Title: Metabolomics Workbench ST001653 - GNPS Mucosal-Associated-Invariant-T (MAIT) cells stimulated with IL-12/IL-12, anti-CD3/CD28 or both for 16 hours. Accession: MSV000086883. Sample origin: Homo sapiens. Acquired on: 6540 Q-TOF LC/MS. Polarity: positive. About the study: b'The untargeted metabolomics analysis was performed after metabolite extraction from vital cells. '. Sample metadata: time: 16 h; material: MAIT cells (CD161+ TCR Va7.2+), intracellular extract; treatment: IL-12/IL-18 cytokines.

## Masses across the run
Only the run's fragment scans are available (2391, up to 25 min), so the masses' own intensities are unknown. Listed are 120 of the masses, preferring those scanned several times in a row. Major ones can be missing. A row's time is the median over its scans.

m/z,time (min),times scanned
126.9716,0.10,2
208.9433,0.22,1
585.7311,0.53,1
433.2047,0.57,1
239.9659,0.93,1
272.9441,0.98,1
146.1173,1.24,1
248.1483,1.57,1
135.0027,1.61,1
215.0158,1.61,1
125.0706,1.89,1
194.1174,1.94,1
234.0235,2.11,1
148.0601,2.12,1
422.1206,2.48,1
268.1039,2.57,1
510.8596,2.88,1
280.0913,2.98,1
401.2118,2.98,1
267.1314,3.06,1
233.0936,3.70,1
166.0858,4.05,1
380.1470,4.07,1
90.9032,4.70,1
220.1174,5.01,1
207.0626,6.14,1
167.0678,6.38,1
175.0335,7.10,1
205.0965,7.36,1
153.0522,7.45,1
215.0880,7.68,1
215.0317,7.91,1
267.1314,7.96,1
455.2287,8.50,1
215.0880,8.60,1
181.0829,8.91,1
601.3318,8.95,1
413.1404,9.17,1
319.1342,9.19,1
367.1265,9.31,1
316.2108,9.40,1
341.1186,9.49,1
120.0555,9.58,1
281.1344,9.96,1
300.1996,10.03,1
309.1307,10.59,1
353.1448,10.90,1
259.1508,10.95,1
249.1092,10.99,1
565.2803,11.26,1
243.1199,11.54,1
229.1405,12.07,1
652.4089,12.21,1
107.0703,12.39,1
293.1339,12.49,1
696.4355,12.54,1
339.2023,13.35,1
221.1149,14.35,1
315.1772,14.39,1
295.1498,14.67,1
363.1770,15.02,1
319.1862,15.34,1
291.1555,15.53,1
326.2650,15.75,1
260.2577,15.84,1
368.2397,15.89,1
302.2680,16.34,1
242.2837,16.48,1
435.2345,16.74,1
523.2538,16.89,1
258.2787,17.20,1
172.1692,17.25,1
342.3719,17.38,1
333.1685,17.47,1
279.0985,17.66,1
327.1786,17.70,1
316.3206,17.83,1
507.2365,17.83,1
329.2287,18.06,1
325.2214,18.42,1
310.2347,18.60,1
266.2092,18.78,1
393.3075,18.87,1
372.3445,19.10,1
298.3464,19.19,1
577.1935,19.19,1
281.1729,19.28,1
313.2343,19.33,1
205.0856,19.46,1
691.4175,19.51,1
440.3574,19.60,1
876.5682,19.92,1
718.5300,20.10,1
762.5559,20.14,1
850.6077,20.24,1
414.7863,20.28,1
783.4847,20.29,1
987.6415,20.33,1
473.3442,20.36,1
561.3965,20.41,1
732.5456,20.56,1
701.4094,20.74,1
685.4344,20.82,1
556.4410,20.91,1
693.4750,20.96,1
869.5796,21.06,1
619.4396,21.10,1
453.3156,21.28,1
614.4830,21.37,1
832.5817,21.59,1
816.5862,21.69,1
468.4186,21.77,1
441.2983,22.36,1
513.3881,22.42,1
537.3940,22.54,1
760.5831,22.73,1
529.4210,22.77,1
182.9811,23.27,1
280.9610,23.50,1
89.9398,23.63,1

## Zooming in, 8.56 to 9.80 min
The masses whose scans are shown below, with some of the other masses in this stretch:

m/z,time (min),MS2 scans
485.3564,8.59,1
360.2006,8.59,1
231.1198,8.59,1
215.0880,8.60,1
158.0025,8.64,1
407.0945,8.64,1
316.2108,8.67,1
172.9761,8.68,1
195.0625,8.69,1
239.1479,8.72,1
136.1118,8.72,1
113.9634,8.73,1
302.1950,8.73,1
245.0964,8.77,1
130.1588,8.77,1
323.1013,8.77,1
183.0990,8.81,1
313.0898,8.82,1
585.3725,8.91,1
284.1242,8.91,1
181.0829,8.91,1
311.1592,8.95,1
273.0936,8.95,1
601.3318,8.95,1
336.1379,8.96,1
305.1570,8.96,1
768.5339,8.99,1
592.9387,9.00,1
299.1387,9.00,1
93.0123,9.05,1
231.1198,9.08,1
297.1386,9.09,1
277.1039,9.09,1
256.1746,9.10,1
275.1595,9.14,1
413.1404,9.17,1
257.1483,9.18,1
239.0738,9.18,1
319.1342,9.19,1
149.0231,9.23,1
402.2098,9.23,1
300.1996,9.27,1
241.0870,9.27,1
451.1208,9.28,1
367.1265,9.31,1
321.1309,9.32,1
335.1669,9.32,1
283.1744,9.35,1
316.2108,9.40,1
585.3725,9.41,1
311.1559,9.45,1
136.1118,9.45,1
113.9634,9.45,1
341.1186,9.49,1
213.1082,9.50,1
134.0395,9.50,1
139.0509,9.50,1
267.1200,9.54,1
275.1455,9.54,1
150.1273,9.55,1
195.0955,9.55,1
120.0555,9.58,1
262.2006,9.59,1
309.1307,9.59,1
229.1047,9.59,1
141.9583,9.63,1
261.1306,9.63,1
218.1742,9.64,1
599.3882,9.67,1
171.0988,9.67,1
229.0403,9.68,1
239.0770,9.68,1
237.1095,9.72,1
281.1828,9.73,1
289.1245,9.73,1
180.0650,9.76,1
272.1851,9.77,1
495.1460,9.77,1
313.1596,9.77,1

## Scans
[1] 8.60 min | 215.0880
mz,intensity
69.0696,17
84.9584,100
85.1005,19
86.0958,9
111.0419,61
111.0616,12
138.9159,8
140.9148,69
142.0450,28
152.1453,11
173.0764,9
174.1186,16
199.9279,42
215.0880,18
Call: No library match. No confident formula. Low-mass fragments fit 85.1005 C6H13+, 69.0696 C5H9+.

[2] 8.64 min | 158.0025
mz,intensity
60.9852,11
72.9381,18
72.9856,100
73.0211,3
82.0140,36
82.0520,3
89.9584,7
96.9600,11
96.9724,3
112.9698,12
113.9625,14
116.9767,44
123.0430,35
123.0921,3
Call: Reads as inorganic or metal-containing ion.

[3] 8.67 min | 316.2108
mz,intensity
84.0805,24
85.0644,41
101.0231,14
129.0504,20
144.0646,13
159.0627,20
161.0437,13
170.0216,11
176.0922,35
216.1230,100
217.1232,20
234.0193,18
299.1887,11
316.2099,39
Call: Peaks explained: 216.1230 C10H18NO4+, 85.0644 C5H9O+. Ion C16H30NO5+, likely [M+H]+ of C16H29NO5; structure open.
Structure candidates for C16H29NO5 [M+H]+, most likely first: COC(=O)CCC(=O)OCCN1C(C)(C)CC(O)CC1(C)C: 0.44; C=C(CC(=O)OC)OOCCN1C(C)(C)CC(O)CC1(C)C: 0.15; other: 0.41

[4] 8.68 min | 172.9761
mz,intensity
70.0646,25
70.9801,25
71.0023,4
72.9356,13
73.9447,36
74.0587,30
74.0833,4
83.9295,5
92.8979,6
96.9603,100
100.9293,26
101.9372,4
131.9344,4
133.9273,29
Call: Reads as inorganic or metal-containing ion.

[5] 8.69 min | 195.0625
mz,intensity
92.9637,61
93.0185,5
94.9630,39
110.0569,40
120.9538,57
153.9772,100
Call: Tentative composition C8H12NaO4+. Much of the strong signal is not assigned to this ion.

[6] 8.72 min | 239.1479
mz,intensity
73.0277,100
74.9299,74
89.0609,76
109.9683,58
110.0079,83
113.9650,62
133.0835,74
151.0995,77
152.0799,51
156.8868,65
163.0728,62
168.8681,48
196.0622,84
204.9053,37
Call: Tentative composition C10H23O6+. This scan alone may not settle the call. Much of the strong signal is not assigned to this ion.

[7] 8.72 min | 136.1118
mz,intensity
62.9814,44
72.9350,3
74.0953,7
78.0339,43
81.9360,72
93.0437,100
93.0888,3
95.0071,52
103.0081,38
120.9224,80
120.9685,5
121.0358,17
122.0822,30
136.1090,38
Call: Tentative composition C9H14N+. Much of the strong signal is not assigned to this ion.

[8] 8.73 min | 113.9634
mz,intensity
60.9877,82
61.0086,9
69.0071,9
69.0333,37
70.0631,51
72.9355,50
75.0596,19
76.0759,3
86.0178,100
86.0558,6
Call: Reads as inorganic or metal-containing ion. This scan alone may not settle the call.

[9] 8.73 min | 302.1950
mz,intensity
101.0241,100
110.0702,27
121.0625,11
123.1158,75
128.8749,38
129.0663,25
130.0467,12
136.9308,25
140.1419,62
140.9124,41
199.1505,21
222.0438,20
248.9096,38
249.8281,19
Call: Tentative composition C15H28NO5+. This scan alone may not settle the call. Much of the strong signal is not assigned to this ion.

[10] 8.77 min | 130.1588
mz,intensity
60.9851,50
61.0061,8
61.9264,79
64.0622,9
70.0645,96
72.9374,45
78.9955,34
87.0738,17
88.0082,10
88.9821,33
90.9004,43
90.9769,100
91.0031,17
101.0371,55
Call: The ion is C8H20N+. Much of the strong signal is not assigned to this ion.

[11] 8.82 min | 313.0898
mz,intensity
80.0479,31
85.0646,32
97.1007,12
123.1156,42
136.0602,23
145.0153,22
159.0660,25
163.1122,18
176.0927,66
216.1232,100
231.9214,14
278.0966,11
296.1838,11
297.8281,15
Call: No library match. No confident formula. Low-mass fragments fit 97.1007 C7H13+.

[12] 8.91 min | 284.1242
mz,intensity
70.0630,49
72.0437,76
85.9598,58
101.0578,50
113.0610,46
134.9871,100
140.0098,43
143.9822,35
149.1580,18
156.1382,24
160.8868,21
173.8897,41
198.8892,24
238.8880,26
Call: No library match. No confident formula. Low-mass fragments fit 156.1382 C9H18NO+, 72.0437 C3H6NO+.

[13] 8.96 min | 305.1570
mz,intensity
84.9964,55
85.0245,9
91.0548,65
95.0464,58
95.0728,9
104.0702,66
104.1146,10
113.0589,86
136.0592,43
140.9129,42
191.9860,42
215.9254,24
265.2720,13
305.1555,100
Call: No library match. No confident formula. Low-mass fragments fit 104.0702 C4H10NO2+, 91.0548 C7H7+.

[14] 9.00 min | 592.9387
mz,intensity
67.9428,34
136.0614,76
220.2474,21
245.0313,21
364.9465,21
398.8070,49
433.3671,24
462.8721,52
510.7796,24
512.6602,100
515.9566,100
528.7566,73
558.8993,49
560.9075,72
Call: Reads as inorganic or metal-containing ion.

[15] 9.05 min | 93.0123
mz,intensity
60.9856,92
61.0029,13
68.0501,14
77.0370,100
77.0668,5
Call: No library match. No confident formula. Mass differences fit CH4O to 60.9856.

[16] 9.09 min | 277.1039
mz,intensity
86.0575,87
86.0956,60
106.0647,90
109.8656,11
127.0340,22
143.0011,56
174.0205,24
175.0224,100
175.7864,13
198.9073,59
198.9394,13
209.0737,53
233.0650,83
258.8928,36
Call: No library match. No confident formula. Low-mass fragments fit 106.0647 C7H8N+, 86.0956 C5H12N+.

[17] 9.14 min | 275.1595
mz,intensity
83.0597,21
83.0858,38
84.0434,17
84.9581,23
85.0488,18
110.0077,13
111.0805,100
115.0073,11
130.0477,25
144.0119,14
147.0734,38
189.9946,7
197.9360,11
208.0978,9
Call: Peaks explained: 111.0805 C7H11O+, 83.0858 C6H11+. Ion C12H23N2O5+, likely [M+H]+ of C12H22N2O5; structure open. Class: Carboxylic acids and derivatives.
Structure candidates, most likely first: 2-[[(E)-hept-2-enoyl]amino]pentanedioic acid, CCCCC=CC(=O)NC(CCC(=O)O)C(=O)O as [M+NH4]+: 0.08; N(2)-(3-hydroxy-3-methylhexanoyl)-glutamine, CCCC(C)(O)CC(=O)NC(CCC(N)=O)C(=O)O as [M+H]+: 0.07; 5-amino-2-(3-hydroxyheptanoylamino)-5-oxopentanoic acid, CCCCC(O)CC(=O)NC(CCC(N)=O)C(=O)O as [M+H]+ (in silico): 0.05; NC(=O)CCC(NC(=O)CCCCCCO)C(=O)O as [M+H]+ (in silico): 0.03; other: 0.77

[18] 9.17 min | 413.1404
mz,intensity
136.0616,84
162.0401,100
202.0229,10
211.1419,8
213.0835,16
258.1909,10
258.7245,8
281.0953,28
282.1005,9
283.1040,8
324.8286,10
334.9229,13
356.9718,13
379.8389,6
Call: [M+H]+ of C15H20N6O8, probably N6-Threonylcarbamoyladenosine, CC(O)C(NC(=O)Nc1ncnc2c1ncn2C1OC(CO)C(O)C1O)C(=O)O.
Structure candidates for C15H20N6O8 [M+H]+, most likely first: N6-Threonylcarbamoyladenosine, CC(O)C(NC(=O)Nc1ncnc2c1ncn2C1OC(CO)C(O)C1O)C(=O)O: 0.79; CC(O)C(NC(=O)Nc1ncnc2c1ncn2C1(O)COC(CO)C1O)C(=O)O: 0.04; CC(O)C(NC(=O)Nc1ncnc2c1ncn2C1(CO)OCC(O)C1O)C(=O)O: 0.03; other: 0.14

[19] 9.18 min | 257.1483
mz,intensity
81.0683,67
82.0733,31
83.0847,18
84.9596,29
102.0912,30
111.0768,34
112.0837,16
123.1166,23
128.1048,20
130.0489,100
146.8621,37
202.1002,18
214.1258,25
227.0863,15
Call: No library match. No confident formula. Mass differences fit C5H7NO3 to 128.1048. Low-mass fragments fit 130.0489 C5H8NO3+, 123.1166 C9H15+, 83.0847 C6H11+.

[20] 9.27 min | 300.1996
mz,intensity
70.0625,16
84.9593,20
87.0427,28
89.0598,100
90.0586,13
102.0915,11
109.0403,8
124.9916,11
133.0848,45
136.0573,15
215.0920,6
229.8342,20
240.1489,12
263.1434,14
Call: [M+NH4]+ of C12H26O7, probably Hexaethylene glycol, OCCOCCOCCOCCOCCOCCO. This scan alone may not settle the call.
Structure candidates for C12H26O7 [M+NH4]+, most likely first: Hexaethylene glycol, OCCOCCOCCOCCOCCOCCO: 0.80; other: 0.20

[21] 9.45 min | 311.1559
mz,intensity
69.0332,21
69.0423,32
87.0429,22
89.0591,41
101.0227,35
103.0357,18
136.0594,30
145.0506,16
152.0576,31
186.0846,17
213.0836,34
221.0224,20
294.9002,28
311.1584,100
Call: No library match. No confident formula. Low-mass fragments fit 101.0227 C4H5O3+, 89.0591 C4H9O2+.

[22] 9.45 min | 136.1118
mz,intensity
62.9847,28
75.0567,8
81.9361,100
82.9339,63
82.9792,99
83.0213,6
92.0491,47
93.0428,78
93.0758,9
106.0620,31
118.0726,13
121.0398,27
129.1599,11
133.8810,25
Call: Tentative composition C9H14N+. Much of the strong signal is not assigned to this ion.

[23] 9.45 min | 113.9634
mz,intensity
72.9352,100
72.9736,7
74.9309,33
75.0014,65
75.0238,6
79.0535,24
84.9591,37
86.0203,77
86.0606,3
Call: Reads as inorganic or metal-containing ion. This scan alone may not settle the call.

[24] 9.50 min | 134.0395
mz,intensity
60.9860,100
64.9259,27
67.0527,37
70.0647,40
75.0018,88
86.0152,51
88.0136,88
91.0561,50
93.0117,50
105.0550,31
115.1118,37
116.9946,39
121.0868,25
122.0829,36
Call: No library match. No confident formula.

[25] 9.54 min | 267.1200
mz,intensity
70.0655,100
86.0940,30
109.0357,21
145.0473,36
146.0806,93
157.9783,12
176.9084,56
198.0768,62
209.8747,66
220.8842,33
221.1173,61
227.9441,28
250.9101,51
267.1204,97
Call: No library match. No confident formula. Low-mass fragments fit 146.0806 C6H12NO3+, 70.0655 C4H8N+.

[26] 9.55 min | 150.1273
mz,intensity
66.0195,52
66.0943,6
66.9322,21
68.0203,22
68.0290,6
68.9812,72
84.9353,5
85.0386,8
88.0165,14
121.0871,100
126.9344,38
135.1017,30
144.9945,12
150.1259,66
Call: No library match. No confident formula.

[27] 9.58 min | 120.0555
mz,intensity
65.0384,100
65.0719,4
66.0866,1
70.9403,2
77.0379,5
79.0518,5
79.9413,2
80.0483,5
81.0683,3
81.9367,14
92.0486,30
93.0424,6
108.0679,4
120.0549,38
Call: [M+H]+ of C6H5N3, probably Benzotriazole, c1ccc2n[nH]nc2c1.
Structure candidates for C6H5N3 [M+H]+, most likely first: Benzotriazole, c1ccc2n[nH]nc2c1: 0.89; other: 0.11

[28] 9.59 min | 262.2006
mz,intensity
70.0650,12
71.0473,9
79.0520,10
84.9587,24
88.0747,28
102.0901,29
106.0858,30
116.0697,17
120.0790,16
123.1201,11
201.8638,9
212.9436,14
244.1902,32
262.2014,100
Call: Fragments: 244.1902 C13H26NO3+, 106.0858 C4H12NO2+, 88.0747 C4H10NO+. Ion C13H28NO4+, likely [M+H]+ of C13H27NO4; structure open.

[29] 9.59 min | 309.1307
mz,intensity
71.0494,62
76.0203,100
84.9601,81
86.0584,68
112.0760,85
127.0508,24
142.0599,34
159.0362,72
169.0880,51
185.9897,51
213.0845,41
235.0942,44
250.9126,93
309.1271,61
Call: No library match. No confident formula. Low-mass fragments fit 112.0760 C6H10NO+, 71.0494 C4H7O+.

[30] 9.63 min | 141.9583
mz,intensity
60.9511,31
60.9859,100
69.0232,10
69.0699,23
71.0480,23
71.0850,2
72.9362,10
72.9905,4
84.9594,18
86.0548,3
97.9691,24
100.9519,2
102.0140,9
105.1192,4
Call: Reads as inorganic or metal-containing ion. This scan alone may not settle the call.

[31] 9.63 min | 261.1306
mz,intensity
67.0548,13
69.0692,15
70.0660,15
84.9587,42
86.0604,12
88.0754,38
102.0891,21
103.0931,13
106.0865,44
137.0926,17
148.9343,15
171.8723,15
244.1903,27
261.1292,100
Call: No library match. No confident formula. Low-mass fragments fit 106.0865 C4H12NO2+, 88.0754 C4H10NO+, 69.0692 C5H9+, 67.0548 C5H7+.

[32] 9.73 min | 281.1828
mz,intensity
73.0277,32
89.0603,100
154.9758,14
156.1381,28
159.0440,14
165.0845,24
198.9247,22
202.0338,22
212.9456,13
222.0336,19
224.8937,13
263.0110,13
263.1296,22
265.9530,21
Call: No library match. No confident formula. Low-mass fragments fit 89.0603 C4H9O2+, 73.0277 C3H5O2+.

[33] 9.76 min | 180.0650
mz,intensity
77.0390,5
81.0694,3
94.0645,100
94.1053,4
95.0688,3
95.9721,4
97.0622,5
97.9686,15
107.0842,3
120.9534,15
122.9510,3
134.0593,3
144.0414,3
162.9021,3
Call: Tentative composition C9H10NO3+. Another ion of the same compound would help confirm this.

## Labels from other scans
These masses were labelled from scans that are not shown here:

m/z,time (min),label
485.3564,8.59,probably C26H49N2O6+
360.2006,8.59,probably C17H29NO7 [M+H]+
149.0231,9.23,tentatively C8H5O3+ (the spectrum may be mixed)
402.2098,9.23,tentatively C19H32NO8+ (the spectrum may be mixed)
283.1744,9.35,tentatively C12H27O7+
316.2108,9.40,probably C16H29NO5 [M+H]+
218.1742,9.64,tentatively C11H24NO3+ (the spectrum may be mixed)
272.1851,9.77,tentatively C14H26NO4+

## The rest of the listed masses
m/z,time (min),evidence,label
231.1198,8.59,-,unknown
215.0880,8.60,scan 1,unknown
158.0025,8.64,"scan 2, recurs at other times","probably an inorganic or metal-containing ion (perhaps background, or a peak's tail)"
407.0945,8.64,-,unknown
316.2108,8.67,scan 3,probably C16H29NO5 [M+H]+
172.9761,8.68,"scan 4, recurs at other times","probably an inorganic or metal-containing ion (perhaps background, or a peak's tail)"
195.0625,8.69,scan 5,tentatively C8H12NaO4+ (the spectrum may be mixed)
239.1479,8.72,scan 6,tentatively C10H23O6+ (the spectrum may be mixed)
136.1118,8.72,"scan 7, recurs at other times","tentatively C9H14N+ (the spectrum may be mixed) (perhaps background, or a peak's tail)"
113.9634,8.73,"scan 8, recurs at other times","probably an inorganic or metal-containing ion (perhaps background, or a peak's tail)"
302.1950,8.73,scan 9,tentatively C15H28NO5+ (the spectrum may be mixed)
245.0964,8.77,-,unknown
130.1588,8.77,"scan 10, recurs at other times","probably C8H20N+ (the spectrum may be mixed) (perhaps background, or a peak's tail)"
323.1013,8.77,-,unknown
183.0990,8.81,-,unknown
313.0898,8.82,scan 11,unknown
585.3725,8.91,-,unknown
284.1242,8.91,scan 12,unknown
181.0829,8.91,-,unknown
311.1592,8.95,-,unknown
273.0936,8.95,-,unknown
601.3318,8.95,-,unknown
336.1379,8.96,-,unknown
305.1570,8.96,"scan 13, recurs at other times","unknown (perhaps background, or a peak's tail)"
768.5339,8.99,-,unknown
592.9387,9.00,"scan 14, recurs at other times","probably an inorganic or metal-containing ion (perhaps background, or a peak's tail)"
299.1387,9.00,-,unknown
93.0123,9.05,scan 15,unknown
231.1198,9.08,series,"probably a PEG-type polymer or detergent, one of a series with steps of C2H4O"
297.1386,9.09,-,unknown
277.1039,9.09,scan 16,unknown
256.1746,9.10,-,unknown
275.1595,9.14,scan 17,probably C12H22N2O5 [M+H]+
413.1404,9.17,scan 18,"likely N6-Threonylcarbamoyladenosine, C15H20N6O8 [M+H]+"
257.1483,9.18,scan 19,unknown
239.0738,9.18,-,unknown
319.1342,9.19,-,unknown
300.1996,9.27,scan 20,"likely Hexaethylene glycol, C12H26O7 [M+NH4]+, usually a lab contaminant"
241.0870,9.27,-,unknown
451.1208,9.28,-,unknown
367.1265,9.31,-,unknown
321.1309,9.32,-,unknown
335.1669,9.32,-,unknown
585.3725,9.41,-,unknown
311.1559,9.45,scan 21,unknown
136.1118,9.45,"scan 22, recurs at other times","tentatively C9H14N+ (the spectrum may be mixed) (perhaps background, or a peak's tail)"
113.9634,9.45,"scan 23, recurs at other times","probably an inorganic or metal-containing ion (perhaps background, or a peak's tail)"
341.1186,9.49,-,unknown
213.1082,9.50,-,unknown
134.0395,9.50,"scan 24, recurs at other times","unknown (perhaps background, or a peak's tail)"
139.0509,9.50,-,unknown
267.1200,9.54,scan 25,unknown
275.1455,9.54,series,"probably a PEG-type polymer or detergent, one of a series with steps of C2H4O"
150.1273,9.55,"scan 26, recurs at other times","unknown (perhaps background, or a peak's tail)"
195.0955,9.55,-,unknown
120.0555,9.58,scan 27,"likely Benzotriazole, C6H5N3 [M+H]+, usually a lab contaminant"
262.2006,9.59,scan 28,probably C13H27NO4 [M+H]+
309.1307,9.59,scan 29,unknown
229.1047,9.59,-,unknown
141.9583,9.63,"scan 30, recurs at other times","probably an inorganic or metal-containing ion (perhaps background, or a peak's tail)"
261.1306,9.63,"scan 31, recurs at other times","unknown (perhaps background, or a peak's tail)"
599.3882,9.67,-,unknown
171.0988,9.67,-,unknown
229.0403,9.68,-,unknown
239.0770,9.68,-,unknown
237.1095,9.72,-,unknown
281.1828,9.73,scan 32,unknown
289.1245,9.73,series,"probably a PEG-type polymer or detergent, one of a series with steps of C2H4O"
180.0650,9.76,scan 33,tentatively C9H10NO3+
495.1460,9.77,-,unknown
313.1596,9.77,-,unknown